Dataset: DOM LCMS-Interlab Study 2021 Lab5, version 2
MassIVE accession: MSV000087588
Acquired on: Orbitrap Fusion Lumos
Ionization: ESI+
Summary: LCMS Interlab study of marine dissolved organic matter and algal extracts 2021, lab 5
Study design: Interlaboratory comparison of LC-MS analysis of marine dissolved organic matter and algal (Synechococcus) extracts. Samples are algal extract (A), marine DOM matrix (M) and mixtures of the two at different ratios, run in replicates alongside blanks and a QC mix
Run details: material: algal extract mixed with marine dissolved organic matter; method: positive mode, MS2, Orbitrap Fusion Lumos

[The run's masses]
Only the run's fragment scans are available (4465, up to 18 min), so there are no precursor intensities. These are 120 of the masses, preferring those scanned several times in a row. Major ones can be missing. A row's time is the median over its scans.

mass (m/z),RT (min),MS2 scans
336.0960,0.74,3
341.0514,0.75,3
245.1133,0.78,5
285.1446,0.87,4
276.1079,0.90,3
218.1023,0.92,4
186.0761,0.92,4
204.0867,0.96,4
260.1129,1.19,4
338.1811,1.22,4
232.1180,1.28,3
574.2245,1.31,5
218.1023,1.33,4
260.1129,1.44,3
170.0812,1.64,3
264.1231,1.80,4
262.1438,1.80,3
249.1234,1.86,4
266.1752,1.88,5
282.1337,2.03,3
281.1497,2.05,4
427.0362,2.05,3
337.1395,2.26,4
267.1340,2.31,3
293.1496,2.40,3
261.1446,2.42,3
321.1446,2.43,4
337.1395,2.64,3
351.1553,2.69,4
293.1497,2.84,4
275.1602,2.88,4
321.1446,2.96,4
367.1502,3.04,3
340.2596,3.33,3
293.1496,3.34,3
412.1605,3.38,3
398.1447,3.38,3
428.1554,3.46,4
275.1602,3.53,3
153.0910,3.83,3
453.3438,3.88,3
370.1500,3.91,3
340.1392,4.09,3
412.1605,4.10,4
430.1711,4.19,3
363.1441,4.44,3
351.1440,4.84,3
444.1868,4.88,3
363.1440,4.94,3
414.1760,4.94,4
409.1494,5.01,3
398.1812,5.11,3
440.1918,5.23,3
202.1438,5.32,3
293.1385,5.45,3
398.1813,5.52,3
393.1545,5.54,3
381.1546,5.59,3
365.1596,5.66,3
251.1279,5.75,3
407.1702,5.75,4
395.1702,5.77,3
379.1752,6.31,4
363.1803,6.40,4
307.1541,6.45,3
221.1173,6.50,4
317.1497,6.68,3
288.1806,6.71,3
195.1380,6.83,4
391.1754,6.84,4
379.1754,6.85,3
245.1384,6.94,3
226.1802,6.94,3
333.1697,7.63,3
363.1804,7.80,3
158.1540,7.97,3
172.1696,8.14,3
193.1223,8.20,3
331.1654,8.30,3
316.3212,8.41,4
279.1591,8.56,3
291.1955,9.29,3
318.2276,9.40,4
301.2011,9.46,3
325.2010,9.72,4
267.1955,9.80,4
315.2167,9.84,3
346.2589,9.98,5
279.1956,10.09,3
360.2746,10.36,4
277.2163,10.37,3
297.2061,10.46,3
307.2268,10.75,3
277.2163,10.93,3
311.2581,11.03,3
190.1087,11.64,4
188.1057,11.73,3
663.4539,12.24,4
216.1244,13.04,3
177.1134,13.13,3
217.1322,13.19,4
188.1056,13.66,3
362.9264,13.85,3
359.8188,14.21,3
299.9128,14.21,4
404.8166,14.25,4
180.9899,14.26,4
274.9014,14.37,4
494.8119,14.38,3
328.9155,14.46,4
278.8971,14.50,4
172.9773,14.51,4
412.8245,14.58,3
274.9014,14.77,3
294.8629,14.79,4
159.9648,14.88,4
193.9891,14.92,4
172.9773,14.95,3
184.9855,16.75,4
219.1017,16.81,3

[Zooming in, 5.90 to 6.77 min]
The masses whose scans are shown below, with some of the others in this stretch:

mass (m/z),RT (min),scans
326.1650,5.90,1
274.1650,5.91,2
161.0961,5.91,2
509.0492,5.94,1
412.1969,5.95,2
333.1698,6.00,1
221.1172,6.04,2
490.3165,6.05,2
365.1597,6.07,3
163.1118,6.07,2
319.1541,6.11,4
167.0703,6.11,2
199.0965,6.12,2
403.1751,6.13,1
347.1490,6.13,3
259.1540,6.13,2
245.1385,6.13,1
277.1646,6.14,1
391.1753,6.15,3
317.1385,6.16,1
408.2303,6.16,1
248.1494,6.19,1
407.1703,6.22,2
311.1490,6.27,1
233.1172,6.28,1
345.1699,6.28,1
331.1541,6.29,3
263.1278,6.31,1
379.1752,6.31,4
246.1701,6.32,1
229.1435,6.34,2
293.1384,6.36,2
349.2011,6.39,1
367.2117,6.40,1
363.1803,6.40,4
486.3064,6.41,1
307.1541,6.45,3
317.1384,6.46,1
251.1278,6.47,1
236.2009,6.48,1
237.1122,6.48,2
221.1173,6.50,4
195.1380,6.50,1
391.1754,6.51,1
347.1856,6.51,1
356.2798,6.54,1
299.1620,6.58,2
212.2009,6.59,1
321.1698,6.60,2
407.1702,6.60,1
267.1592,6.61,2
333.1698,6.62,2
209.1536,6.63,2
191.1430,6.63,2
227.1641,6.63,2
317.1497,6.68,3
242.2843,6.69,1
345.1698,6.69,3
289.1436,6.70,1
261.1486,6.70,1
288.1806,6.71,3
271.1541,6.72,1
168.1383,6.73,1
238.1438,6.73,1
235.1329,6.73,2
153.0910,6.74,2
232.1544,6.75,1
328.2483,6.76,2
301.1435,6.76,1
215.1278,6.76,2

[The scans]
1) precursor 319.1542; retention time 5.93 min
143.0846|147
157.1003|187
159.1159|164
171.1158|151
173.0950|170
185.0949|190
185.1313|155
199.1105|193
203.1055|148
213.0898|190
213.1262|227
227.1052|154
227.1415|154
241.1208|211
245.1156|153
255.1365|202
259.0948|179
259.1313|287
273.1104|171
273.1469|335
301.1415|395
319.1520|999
Ion formula C18H23O5+; adduct and structure open. Confidence 1.00.
Peaks:
m/z 319.1520 C18H23O5+ (precursor)
m/z 255.1365 C17H19O2+ (loss of CH2O2 + H2O)
m/z 213.1262 C15H17O+
m/z 213.0898 C14H13O2+
m/z 203.1055 C13H15O2+
m/z 199.1105 C14H15O+
m/z 185.1313 C14H17+
m/z 185.0949 C13H13O+
m/z 173.0950 C12H13O+
m/z 171.1158 C13H15+
m/z 159.1159 C12H15+
m/z 157.1003 C12H13+
m/z 143.0846 C11H11+

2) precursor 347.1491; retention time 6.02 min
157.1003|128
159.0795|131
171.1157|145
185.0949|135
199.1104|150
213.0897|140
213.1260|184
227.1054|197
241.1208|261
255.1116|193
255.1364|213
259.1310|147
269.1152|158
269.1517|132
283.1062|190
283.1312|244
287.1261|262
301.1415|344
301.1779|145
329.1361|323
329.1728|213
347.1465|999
Ion formula C19H23O6+; adduct and structure open.

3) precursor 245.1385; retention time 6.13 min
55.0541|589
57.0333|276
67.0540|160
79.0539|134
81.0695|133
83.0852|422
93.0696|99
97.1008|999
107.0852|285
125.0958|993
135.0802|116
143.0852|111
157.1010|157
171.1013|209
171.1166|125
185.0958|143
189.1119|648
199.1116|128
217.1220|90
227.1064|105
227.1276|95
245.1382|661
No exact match. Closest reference: Diethyl 2-methyl-3-oxosuccinate, CCOC(=O)C(=O)C(C)C(=O)OCC ([M+H]+ 203.0914), shifted by +42.0470 (+C3H6). Ion C12H21O5+, neutral C12H20O5. The formula is firmer than the structure.
Peaks:
m/z 245.1382 C12H21O5+ (precursor)
m/z 189.1119 C9H17O4+ (loss of C3H4O)
m/z 171.1013 C9H15O3+ (loss of C3H6O2)
m/z 135.0802 C9H11O+
m/z 125.0958 C8H13O+
m/z 107.0852 C8H11+
m/z 97.1008 C7H13+
m/z 93.0696 C7H9+
m/z 83.0852 C6H11+
m/z 81.0695 C6H9+
m/z 79.0539 C6H7+
m/z 67.0540 C5H7+
m/z 57.0333 C3H5O+
m/z 55.0541 C4H7+

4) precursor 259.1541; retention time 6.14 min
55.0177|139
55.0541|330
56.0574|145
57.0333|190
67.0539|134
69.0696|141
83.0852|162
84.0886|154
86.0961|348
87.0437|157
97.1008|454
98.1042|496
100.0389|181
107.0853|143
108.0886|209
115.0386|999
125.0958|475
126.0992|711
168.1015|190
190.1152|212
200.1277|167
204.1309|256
Precursor loses C6H10O5 to 97.1008. Low-mass fragments fit 125.0958 C8H13O+, 115.0386 C5H7O3+, 107.0853 C8H11+, 97.1008 C7H13+, 87.0437 C4H7O2+, 86.0961 C5H12N+, 83.0852 C6H11+, 69.0696 C5H9+, 67.0539 C5H7+, 57.0333 C3H5O+, 55.0541 C4H7+, 55.0177 C3H3O+. Possible markers: 86.0961 (leucine or isoleucine immonium).

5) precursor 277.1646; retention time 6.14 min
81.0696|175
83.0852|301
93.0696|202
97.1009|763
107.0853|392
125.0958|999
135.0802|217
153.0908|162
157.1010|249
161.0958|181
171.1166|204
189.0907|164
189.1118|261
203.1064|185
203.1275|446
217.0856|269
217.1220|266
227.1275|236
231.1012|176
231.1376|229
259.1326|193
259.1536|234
C13H25O6+; most likely C13H24O6 as [M+H]+. No structure assigned. Confidence 0.95.
Chance of each structure for C13H24O6 [M+H]+:
9-O-(2,3-dihydroxypropyl) 1-O-methyl nonanedioate, COC(=O)CCCCCCCC(=O)OCC(O)CO (in silico), p=0.07
none of these, p=0.93
Peaks:
m/z 259.1536 C13H23O5+ (loss of H2O)
m/z 227.1275 C12H19O4+
m/z 203.1275 C10H19O4+ (loss of C3H6O2)
m/z 189.1118 C9H17O4+ (loss of C4H8O2)
m/z 189.0907 C12H13O2+
m/z 161.0958 C11H13O+
m/z 157.1010 C12H13+
m/z 135.0802 C9H11O+
m/z 125.0958 C8H13O+
m/z 107.0853 C8H11+
m/z 97.1009 C7H13+
m/z 93.0696 C7H9+
m/z 83.0852 C6H11+
m/z 81.0696 C6H9+

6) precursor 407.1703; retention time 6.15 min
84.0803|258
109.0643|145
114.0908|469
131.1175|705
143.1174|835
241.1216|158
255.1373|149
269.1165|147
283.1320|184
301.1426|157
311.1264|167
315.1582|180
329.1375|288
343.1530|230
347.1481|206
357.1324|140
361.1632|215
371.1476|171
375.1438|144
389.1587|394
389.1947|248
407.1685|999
Precursor loses H2O to 389.1587, CH2O2 to 361.1632, C2H4O2 to 347.1481, CH2O2 + H2O to 343.1530. Low-mass fragments fit 143.1174 C7H15N2O+, 131.1175 C6H15N2O+, 114.0908 C6H12NO+, 109.0643 C7H9O+, 84.0803 C5H10N+. Possible markers: 84.0803 (lysine or pipecolate immonium).

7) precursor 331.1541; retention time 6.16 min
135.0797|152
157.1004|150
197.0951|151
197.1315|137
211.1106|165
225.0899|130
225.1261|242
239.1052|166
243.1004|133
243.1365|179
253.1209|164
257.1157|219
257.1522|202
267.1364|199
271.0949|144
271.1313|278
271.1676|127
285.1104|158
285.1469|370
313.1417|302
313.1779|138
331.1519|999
Ion formula C19H23O5+; adduct and structure open. Confidence 1.00.
Peaks:
m/z 331.1519 C19H23O5+ (precursor)
m/z 271.1313 C17H19O3+ (loss of C2H4O2)
m/z 267.1364 C18H19O2+ (loss of CH2O2 + H2O)
m/z 257.1522 C17H21O2+ (loss of C2H2O3)
m/z 253.1209 C17H17O2+ (loss of C2H6O3)
m/z 243.1004 C15H15O3+ (loss of C4H8O2)
m/z 239.1052 C16H15O2+ (loss of C3H8O3)
m/z 225.1261 C16H17O+
m/z 225.0899 C15H13O2+
m/z 211.1106 C15H15O+
m/z 197.1315 C15H17+
m/z 197.0951 C14H13O+
m/z 157.1004 C12H13+
m/z 135.0797 C9H11O+

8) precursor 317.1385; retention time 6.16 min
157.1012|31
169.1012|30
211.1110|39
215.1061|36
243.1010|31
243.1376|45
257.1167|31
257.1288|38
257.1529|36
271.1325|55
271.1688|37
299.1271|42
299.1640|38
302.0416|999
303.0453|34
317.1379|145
Ion formula C18H21O5+; adduct and structure open. A better scan would help confirm this.

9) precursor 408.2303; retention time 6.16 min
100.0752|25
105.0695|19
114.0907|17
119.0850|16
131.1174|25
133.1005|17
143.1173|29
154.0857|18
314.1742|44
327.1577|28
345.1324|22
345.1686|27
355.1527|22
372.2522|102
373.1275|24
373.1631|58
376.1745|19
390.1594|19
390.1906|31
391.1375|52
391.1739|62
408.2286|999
Precursor loses HCl to 372.2522. Low-mass fragments fit 154.0857 C8H12NO2+, 143.1173 C7H15N2O+, 133.1005 C10H13+, 131.1174 C6H15N2O+, 119.0850 C9H11+, 114.0907 C6H12NO+, 105.0695 C8H9+, 100.0752 C5H10NO+.

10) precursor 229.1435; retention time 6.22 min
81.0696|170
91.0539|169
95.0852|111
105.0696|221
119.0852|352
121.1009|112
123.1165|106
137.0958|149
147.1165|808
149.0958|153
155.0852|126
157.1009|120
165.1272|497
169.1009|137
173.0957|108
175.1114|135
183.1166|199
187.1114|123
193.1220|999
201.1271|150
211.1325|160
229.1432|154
Probably FA 12:2;O2, C12H20O4, as [M+H]+. Confidence 0.72.
Peaks:
m/z 229.1432 C12H21O4+ (precursor)
m/z 211.1325 C12H19O3+ (loss of H2O)
m/z 193.1220 C12H17O2+ (loss of 2 H2O)
m/z 175.1114 C12H15O+ (loss of 3 H2O)
m/z 165.1272 C11H17O+ (loss of CH2O2 + H2O)
m/z 157.1009 C12H13+
m/z 149.0958 C10H13O+
m/z 147.1165 C11H15+
m/z 137.0958 C9H13O+ (loss of C3H8O3)
m/z 123.1165 C9H15+
m/z 121.1009 C9H13+
m/z 119.0852 C9H11+
m/z 105.0696 C8H9+
m/z 95.0852 C7H11+
m/z 91.0539 C7H7+
m/z 81.0696 C6H9+

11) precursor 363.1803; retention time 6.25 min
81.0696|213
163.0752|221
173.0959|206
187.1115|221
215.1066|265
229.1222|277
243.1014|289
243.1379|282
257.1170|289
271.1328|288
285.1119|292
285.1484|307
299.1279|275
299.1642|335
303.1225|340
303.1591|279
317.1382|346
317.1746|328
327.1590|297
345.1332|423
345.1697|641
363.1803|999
C20H27O6+; most likely C20H26O6 as [M+H]+. No structure assigned. Confidence 0.84.
Peaks:
m/z 363.1803 C20H27O6+ (precursor)
m/z 345.1697 C20H25O5+ (loss of H2O)
m/z 327.1590 C20H23O4+ (loss of 2 H2O)
m/z 317.1746 C19H25O4+ (loss of CH2O2)
m/z 317.1382 C18H21O5+ (loss of C2H6O)
m/z 303.1591 C18H23O4+ (loss of C2H4O2)
m/z 303.1225 C17H19O5+ (loss of C3H8O)
m/z 299.1642 C19H23O3+ (loss of CH2O2 + H2O)
m/z 299.1279 C18H19O4+
m/z 285.1484 C18H21O3+ (loss of C2H6O3)
m/z 285.1119 C17H17O4+
m/z 271.1328 C17H19O3+ (loss of C3H8O3)
m/z 257.1170 C16H17O3+
m/z 243.1379 C16H19O2+
m/z 243.1014 C15H15O3+
m/z 229.1222 C15H17O2+
m/z 215.1066 C14H15O2+
m/z 187.1115 C13H15O+
m/z 173.0959 C12H13O+
m/z 163.0752 C10H11O2+
m/z 81.0696 C6H9+

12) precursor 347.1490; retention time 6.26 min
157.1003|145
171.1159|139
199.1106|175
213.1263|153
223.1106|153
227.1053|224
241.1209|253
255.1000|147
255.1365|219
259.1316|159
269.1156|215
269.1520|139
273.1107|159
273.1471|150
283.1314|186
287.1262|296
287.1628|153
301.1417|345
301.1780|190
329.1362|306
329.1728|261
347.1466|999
C19H23O6+; most likely C19H22O6 as [M+H]+. No structure assigned. Confidence 0.75.
Chance of each structure for C19H22O6 [M+H]+:
Gibberellic acid, C=C1CC23CC1(O)CCC2C12C=CC(O)C(C)(C(=O)O1)C2C3C(=O)O, p=0.08
Ponalactone A, CC(C)C1OC(=O)C=C2C1=CC1OC(=O)C3(C)C(O)C4OC4C2(C)C13, p=0.06
none of these, p=0.86
Peaks:
m/z 347.1466 C19H23O6+ (precursor)
m/z 283.1314 C18H19O3+ (loss of CH2O2 + H2O)
m/z 273.1471 C17H21O3+ (loss of C2H2O3)
m/z 273.1107 C16H17O4+ (loss of C3H6O2)
m/z 259.1316 C16H19O3+ (loss of C3H4O3)
m/z 255.1365 C17H19O2+ (loss of C2H4O4)
m/z 241.1209 C16H17O2+
m/z 227.1053 C15H15O2+
m/z 223.1106 C16H15O+
m/z 213.1263 C15H17O+
m/z 199.1106 C14H15O+
m/z 171.1159 C13H15+
m/z 157.1003 C12H13+

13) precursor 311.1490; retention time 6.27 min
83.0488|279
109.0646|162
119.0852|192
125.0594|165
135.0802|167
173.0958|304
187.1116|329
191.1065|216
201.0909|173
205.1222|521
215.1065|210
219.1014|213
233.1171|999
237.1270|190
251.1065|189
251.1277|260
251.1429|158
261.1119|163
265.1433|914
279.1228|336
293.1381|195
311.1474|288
C16H23O6+; most likely C16H22O6 as [M+H]+. No structure assigned. Confidence 0.95.
Peaks:
m/z 311.1474 C16H23O6+ (precursor)
m/z 293.1381 C16H21O5+ (loss of H2O)
m/z 279.1228 C15H19O5+ (loss of CH4O)
m/z 265.1433 C15H21O4+ (loss of CH2O2)
m/z 261.1119 C15H17O4+
m/z 251.1277 C14H19O4+ (loss of C2H4O2)
m/z 233.1171 C14H17O3+ (loss of C2H6O3)
m/z 219.1014 C13H15O3+ (loss of C3H8O3)
m/z 215.1065 C14H15O2+
m/z 205.1222 C13H17O2+
m/z 201.0909 C13H13O2+
m/z 191.1065 C12H15O2+
m/z 187.1116 C13H15O+
m/z 173.0958 C12H13O+
m/z 135.0802 C9H11O+
m/z 125.0594 C7H9O2+
m/z 119.0852 C9H11+
m/z 109.0646 C7H9O+
m/z 83.0488 C5H7O+

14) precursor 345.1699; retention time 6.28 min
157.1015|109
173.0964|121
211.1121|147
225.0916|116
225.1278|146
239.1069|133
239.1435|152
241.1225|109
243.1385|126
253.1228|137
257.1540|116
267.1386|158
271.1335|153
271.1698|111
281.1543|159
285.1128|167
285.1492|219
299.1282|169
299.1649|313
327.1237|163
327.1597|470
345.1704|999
Ion formula C20H25O5+; adduct and structure open.

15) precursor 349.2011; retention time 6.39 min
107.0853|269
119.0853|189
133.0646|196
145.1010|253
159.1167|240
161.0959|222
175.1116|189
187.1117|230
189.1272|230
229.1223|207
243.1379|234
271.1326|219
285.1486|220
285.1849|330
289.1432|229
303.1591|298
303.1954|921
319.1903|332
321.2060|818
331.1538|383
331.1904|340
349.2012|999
Ion formula C20H29O5+; adduct and structure open. Confidence 1.00.
Peaks:
m/z 349.2012 C20H29O5+ (precursor)
m/z 331.1904 C20H27O4+ (loss of H2O)
m/z 321.2060 C19H29O4+ (loss of CO)
m/z 319.1903 C19H27O4+ (loss of CH2O)
m/z 303.1954 C19H27O3+ (loss of CH2O2)
m/z 303.1591 C18H23O4+ (loss of C2H6O)
m/z 289.1432 C17H21O4+ (loss of C3H8O)
m/z 285.1849 C19H25O2+ (loss of CH2O2 + H2O)
m/z 285.1486 C18H21O3+
m/z 271.1326 C17H19O3+
m/z 243.1379 C16H19O2+
m/z 229.1223 C15H17O2+
m/z 189.1272 C13H17O+
m/z 187.1117 C13H15O+
m/z 175.1116 C12H15O+
m/z 161.0959 C11H13O+
m/z 159.1167 C12H15+
m/z 145.1010 C11H13+
m/z 133.0646 C9H9O+
m/z 119.0853 C9H11+
m/z 107.0853 C8H11+

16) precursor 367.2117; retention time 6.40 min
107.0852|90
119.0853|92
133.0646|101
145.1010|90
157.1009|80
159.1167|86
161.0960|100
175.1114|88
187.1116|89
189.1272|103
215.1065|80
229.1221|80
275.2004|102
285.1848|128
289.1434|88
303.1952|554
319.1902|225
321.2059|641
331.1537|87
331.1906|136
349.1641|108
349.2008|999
C20H31O6+; most likely C20H30O6 as [M+H]+. No structure assigned. Confidence 0.88.
Peaks:
m/z 349.2008 C20H29O5+ (loss of H2O)
m/z 331.1906 C20H27O4+ (loss of 2 H2O)
m/z 321.2059 C19H29O4+ (loss of CH2O2)
m/z 319.1902 C19H27O4+ (loss of CH4O2)
m/z 303.1952 C19H27O3+ (loss of CH2O2 + H2O)
m/z 289.1434 C17H21O4+
m/z 285.1848 C19H25O2+
m/z 275.2004 C18H27O2+ (loss of C2H4O4)
m/z 189.1272 C13H17O+
m/z 187.1116 C13H15O+
m/z 175.1114 C12H15O+
m/z 161.0960 C11H13O+
m/z 159.1167 C12H15+
m/z 157.1009 C12H13+
m/z 145.1010 C11H13+
m/z 133.0646 C9H9O+
m/z 119.0853 C9H11+
m/z 107.0852 C8H11+

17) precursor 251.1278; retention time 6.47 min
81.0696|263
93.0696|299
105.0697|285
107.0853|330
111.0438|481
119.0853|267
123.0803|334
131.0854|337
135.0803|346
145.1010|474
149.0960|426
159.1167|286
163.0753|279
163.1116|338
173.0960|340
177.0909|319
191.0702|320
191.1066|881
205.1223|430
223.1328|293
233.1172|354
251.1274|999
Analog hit: Dihydroartemisinin | CC1CCC2C(C)C(O)OC3OC4(C)CCC1C32OO4 | [M+H-2H2O]+ | delta +1.9793 | +O -CH2. That gives C14H19O4+. The formula is firmer than the structure.
Peaks:
m/z 251.1274 C14H19O4+ (precursor)
m/z 233.1172 C14H17O3+ (loss of H2O)
m/z 223.1328 C13H19O3+ (loss of CO)
m/z 205.1223 C13H17O2+ (loss of CH2O2)
m/z 191.1066 C12H15O2+ (loss of C2H4O2)
m/z 177.0909 C11H13O2+ (loss of C3H6O2)
m/z 173.0960 C12H13O+ (loss of C2H6O3)
m/z 163.1116 C11H15O+ (loss of C3H4O3)
m/z 163.0753 C10H11O2+ (loss of C4H8O2)
m/z 149.0960 C10H13O+
m/z 145.1010 C11H13+
m/z 135.0803 C9H11O+
m/z 131.0854 C10H11+
m/z 123.0803 C8H11O+
m/z 119.0853 C9H11+
m/z 111.0438 C6H7O2+
m/z 107.0853 C8H11+
m/z 105.0697 C8H9+
m/z 93.0696 C7H9+
m/z 81.0696 C6H9+

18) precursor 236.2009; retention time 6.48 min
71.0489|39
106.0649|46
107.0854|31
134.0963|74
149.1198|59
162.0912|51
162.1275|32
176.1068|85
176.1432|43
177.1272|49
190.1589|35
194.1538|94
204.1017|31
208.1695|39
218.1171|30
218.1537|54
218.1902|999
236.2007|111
C15H26NO+; most likely C15H25NO as [M+H]+. No structure assigned. Confidence 0.99.
Chance of each structure for C15H25NO [M+H]+:
1-[4-(2-methylpropyl)phenyl]-2-(propan-2-ylamino)ethanol, CC(C)Cc1ccc(C(O)CNC(C)C)cc1, p=0.15
none of these, p=0.85
Peaks:
m/z 236.2007 C15H26NO+ (precursor)
m/z 218.1902 C15H24N+ (loss of H2O)
m/z 194.1538 C12H20NO+ (loss of C3H6)
m/z 177.1272 C12H17O+ (loss of C3H9N)
m/z 176.1432 C12H18N+ (loss of C3H8O)
m/z 134.0963 C9H12N+
m/z 106.0649 C7H8N+

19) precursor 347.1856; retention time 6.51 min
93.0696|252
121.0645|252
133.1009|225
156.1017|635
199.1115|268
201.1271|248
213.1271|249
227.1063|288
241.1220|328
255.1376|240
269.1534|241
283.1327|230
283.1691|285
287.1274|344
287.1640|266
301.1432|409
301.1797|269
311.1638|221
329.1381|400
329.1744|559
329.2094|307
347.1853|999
Ion formula C20H27O5+; adduct and structure open. Confidence 0.99.
Peaks:
m/z 347.1853 C20H27O5+ (precursor)
m/z 329.1744 C20H25O4+ (loss of H2O)
m/z 311.1638 C20H23O3+ (loss of 2 H2O)
m/z 301.1797 C19H25O3+ (loss of CH2O2)
m/z 301.1432 C18H21O4+ (loss of C2H6O)
m/z 287.1640 C18H23O3+ (loss of C2H4O2)
m/z 287.1274 C17H19O4+ (loss of C3H8O)
m/z 283.1691 C19H23O2+ (loss of CH2O2 + H2O)
m/z 283.1327 C18H19O3+
m/z 269.1534 C18H21O2+ (loss of C2H6O3)
m/z 255.1376 C17H19O2+ (loss of C3H8O3)
m/z 241.1220 C16H17O2+
m/z 227.1063 C15H15O2+
m/z 213.1271 C15H17O+
m/z 201.1271 C14H17O+
m/z 199.1115 C14H15O+
m/z 133.1009 C10H13+
m/z 121.0645 C8H9O+
m/z 93.0696 C7H9+

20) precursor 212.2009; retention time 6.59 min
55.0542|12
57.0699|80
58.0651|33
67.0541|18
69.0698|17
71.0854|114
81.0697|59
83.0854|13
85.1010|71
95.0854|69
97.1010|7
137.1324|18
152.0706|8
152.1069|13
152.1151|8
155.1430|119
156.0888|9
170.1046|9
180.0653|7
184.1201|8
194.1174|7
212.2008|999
Ion formula C13H26NO+; adduct and structure open. Confidence 1.00.
Peaks:
m/z 212.2008 C13H26NO+ (precursor)
m/z 155.1430 C10H19O+ (loss of C3H7N)
m/z 137.1324 C10H17+ (loss of C3H9NO)
m/z 97.1010 C7H13+
m/z 95.0854 C7H11+
m/z 85.1010 C6H13+
m/z 83.0854 C6H11+
m/z 81.0697 C6H9+
m/z 71.0854 C5H11+
m/z 69.0698 C5H9+
m/z 67.0541 C5H7+
m/z 58.0651 C3H8N+
m/z 57.0699 C4H9+
m/z 55.0542 C4H7+

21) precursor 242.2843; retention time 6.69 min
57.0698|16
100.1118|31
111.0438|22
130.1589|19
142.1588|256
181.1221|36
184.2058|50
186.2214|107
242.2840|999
C16H36N, seen as [M]+; assigned to Tetrabutylammonium, CCCC[N+](CCCC)(CCCC)CCCC. Confidence 0.94. Likely class: Organonitrogen compounds.
Chance of each structure for C16H36N [M]+:
Tetrabutylammonium, CCCC[N+](CCCC)(CCCC)CCCC, p=0.94
none of these, p=0.06
Peaks:
m/z 242.2840 C16H36N+ (precursor)
m/z 186.2214 C12H28N+ (loss of C4H8)
m/z 184.2058 C12H26N+ (loss of C4H10)
m/z 142.1588 C9H20N+
m/z 130.1589 C8H20N+
m/z 100.1118 C6H14N+
m/z 57.0698 C4H9+

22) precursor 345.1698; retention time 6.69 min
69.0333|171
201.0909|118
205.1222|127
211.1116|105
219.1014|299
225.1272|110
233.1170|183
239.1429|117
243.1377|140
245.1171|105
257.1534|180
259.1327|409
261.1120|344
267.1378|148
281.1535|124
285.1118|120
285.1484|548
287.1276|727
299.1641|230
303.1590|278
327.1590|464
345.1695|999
Ion formula C20H25O5+; adduct and structure open. Confidence 1.00.
Peaks:
m/z 345.1695 C20H25O5+ (precursor)
m/z 327.1590 C20H23O4+ (loss of H2O)
m/z 303.1590 C18H23O4+ (loss of C2H2O)
m/z 299.1641 C19H23O3+ (loss of CH2O2)
m/z 287.1276 C17H19O4+ (loss of C3H6O)
m/z 285.1484 C18H21O3+ (loss of C2H4O2)
m/z 285.1118 C17H17O4+ (loss of C3H8O)
m/z 281.1535 C19H21O2+ (loss of CH2O2 + H2O)
m/z 267.1378 C18H19O2+ (loss of C2H6O3)
m/z 261.1120 C15H17O4+ (loss of C5H8O)
m/z 259.1327 C16H19O3+ (loss of C4H6O2)
m/z 257.1534 C17H21O2+ (loss of C3H4O3)
m/z 245.1171 C15H17O3+
m/z 243.1377 C16H19O2+
m/z 239.1429 C17H19O+
m/z 233.1170 C14H17O3+
m/z 225.1272 C16H17O+
m/z 219.1014 C13H15O3+
m/z 211.1116 C15H15O+
m/z 205.1222 C13H17O2+
m/z 201.0909 C13H13O2+
m/z 69.0333 C4H5O+

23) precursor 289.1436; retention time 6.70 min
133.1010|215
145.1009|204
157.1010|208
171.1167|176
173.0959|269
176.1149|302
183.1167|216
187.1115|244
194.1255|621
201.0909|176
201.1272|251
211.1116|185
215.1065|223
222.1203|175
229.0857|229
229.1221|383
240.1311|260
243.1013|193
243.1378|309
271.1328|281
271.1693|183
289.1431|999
Ion formula C17H21O4+; adduct and structure open. Confidence 1.00.
Peaks:
m/z 289.1431 C17H21O4+ (precursor)
m/z 271.1328 C17H19O3+ (loss of H2O)
m/z 243.1378 C16H19O2+ (loss of CH2O2)
m/z 243.1013 C15H15O3+ (loss of C2H6O)
m/z 229.1221 C15H17O2+ (loss of C2H4O2)
m/z 229.0857 C14H13O3+ (loss of C3H8O)
m/z 215.1065 C14H15O2+ (loss of C3H6O2)
m/z 211.1116 C15H15O+ (loss of C2H6O3)
m/z 201.1272 C14H17O+ (loss of C3H4O3)
m/z 201.0909 C13H13O2+ (loss of C4H8O2)
m/z 187.1115 C13H15O+
m/z 183.1167 C14H15+
m/z 173.0959 C12H13O+
m/z 171.1167 C13H15+
m/z 157.1010 C12H13+
m/z 145.1009 C11H13+
m/z 133.1010 C10H13+

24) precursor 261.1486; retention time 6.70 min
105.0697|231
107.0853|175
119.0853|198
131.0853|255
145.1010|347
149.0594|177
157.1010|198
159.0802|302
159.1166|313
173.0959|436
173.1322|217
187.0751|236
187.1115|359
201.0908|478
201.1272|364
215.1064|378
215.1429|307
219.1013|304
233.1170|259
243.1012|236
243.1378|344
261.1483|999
Ion formula C16H21O3+; adduct and structure open. Confidence 1.00.
Peaks:
m/z 261.1483 C16H21O3+ (precursor)
m/z 243.1378 C16H19O2+ (loss of H2O)
m/z 233.1170 C14H17O3+ (loss of C2H4)
m/z 219.1013 C13H15O3+ (loss of C3H6)
m/z 215.1429 C15H19O+ (loss of CH2O2)
m/z 215.1064 C14H15O2+ (loss of C2H6O)
m/z 201.1272 C14H17O+ (loss of C2H4O2)
m/z 201.0908 C13H13O2+ (loss of C3H8O)
m/z 187.1115 C13H15O+ (loss of C3H6O2)
m/z 187.0751 C12H11O2+ (loss of C4H10O)
m/z 173.1322 C13H17+ (loss of C3H4O3)
m/z 173.0959 C12H13O+ (loss of C4H8O2)
m/z 159.1166 C12H15+
m/z 159.0802 C11H11O+
m/z 157.1010 C12H13+
m/z 149.0594 C9H9O2+
m/z 145.1010 C11H13+
m/z 131.0853 C10H11+
m/z 119.0853 C9H11+
m/z 107.0853 C8H11+
m/z 105.0697 C8H9+

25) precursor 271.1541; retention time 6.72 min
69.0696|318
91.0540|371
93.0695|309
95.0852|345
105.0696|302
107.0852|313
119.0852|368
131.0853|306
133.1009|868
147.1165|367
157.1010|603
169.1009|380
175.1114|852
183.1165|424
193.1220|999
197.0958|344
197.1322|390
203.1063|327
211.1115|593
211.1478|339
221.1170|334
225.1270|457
C14H23O5+; most likely C14H22O5 as [M+H]+. No structure assigned. Confidence 0.93.
Peaks:
m/z 221.1170 C13H17O3+
m/z 203.1063 C13H15O2+
m/z 193.1220 C12H17O2+ (loss of C2H6O3)
m/z 175.1114 C12H15O+
m/z 169.1009 C13H13+
m/z 157.1010 C12H13+
m/z 147.1165 C11H15+
m/z 133.1009 C10H13+
m/z 131.0853 C10H11+
m/z 119.0852 C9H11+
m/z 107.0852 C8H11+
m/z 105.0696 C8H9+
m/z 95.0852 C7H11+
m/z 93.0695 C7H9+
m/z 91.0540 C7H7+
m/z 69.0696 C5H9+

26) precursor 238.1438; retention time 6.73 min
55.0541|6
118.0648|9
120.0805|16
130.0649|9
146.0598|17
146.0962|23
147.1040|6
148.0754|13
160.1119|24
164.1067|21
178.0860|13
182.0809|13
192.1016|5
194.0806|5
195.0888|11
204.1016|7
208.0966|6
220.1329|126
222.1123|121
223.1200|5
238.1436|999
C13H20NO3+; most likely C13H19NO3 as [M+H]+. No structure assigned. Confidence 0.88.
Peaks:
m/z 238.1436 C13H20NO3+ (precursor)
m/z 222.1123 C12H16NO3+ (loss of CH4)
m/z 220.1329 C13H18NO2+ (loss of H2O)
m/z 208.0966 C11H14NO3+ (loss of C2H6)
m/z 204.1016 C12H14NO2+
m/z 194.0806 C10H12NO3+ (loss of C3H8)
m/z 192.1016 C11H14NO2+ (loss of C2H6O)
m/z 182.0809 C9H12NO3+ (loss of C4H8)
m/z 178.0860 C10H12NO2+ (loss of C3H8O)
m/z 164.1067 C10H14NO+ (loss of C3H6O2)
m/z 160.1119 C11H14N+ (loss of C2H6O3)
m/z 148.0754 C9H10NO+ (loss of C4H10O2)
m/z 146.0962 C10H12N+ (loss of C3H8O3)
m/z 130.0649 C9H8N+
m/z 120.0805 C8H10N+
m/z 118.0648 C8H8N+
m/z 55.0541 C4H7+

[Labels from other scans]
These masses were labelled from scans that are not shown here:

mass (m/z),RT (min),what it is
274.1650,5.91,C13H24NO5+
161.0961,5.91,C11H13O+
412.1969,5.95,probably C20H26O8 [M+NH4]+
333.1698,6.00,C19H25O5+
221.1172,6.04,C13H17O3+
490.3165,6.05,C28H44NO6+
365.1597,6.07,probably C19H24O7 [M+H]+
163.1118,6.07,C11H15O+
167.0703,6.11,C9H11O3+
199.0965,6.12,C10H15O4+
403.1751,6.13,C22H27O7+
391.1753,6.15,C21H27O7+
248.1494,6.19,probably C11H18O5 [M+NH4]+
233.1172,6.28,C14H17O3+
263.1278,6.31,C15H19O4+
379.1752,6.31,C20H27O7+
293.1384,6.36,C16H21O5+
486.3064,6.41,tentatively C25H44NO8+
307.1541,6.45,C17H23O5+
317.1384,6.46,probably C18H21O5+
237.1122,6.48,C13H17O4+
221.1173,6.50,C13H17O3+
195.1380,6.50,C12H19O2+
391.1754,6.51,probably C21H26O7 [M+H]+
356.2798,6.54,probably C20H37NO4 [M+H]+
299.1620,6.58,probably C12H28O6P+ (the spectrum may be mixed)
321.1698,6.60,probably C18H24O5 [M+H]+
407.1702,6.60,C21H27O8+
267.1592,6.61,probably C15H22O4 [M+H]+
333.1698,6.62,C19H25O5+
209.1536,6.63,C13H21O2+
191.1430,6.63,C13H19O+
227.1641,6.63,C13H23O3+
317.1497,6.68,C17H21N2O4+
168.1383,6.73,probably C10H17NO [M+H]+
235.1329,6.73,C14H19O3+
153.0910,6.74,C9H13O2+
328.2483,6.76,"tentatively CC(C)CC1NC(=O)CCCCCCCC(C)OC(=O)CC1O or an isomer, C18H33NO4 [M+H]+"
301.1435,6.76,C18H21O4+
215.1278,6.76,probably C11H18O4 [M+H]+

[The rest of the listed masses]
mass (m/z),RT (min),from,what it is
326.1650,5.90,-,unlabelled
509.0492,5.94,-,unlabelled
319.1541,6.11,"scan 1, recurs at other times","C18H23O5+ (perhaps background, or a peak's tail)"
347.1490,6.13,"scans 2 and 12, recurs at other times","probably C19H22O6 [M+H]+ (perhaps background, or a peak's tail)"
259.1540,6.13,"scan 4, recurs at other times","unlabelled (perhaps background, or a peak's tail)"
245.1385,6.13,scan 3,probably C12H20O5 [M+H]+
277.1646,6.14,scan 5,probably C13H24O6 [M+H]+
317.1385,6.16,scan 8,probably C18H21O5+
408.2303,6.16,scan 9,unlabelled
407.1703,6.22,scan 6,unlabelled
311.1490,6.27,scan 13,probably C16H22O6 [M+H]+
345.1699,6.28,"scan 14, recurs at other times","probably C20H25O5+ (perhaps background, or a peak's tail)"
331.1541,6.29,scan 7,C19H23O5+
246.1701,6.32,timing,probably [M+NH4]+ of the molecule that gives 229.1435 (likely FA 12:2;O2)
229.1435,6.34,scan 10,"likely FA 12:2;O2, C12H20O4 [M+H]+"
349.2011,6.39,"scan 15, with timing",probably [M+H-H2O]+ of the molecule that gives 367.2117 (C20H30O6)
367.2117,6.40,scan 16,probably C20H30O6 [M+H]+
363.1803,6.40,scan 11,probably C20H26O6 [M+H]+
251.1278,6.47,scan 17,C14H19O4+
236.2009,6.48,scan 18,probably C15H25NO [M+H]+
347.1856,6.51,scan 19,C20H27O5+
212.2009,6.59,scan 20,C13H26NO+
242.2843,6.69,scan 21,"Tetrabutylammonium, C16H36N [M]+, usually a lab contaminant"
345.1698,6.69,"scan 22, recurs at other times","C20H25O5+ (perhaps background, or a peak's tail)"
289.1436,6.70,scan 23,C17H21O4+
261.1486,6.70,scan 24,C16H21O3+
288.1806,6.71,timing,probably [M+NH4]+ of the molecule that gives 271.1541 (C14H22O5)
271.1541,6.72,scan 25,probably C14H22O5 [M+H]+
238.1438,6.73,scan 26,probably C13H19NO3 [M+H]+
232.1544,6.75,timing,probably [M+NH4]+ of the molecule that gives 215.1278 (C11H18O4)

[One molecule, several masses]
- At 6.34 min, 2 masses probably come from one molecule, likely FA 12:2;O2 (C12H20O4): 229.1435 [M+H]+ and 246.1701 [M+NH4]+.
- At 6.40 min, 2 masses probably come from one molecule, C20H30O6: 367.2117 [M+H]+ and 349.2011 [M+H-H2O]+.
- At 6.72 min, 2 masses probably come from one molecule, C14H22O5: 271.1541 [M+H]+ and 288.1806 [M+NH4]+.
- At 6.76 min, 2 masses probably come from one molecule, C11H18O4: 215.1278 [M+H]+ and 232.1544 [M+NH4]+.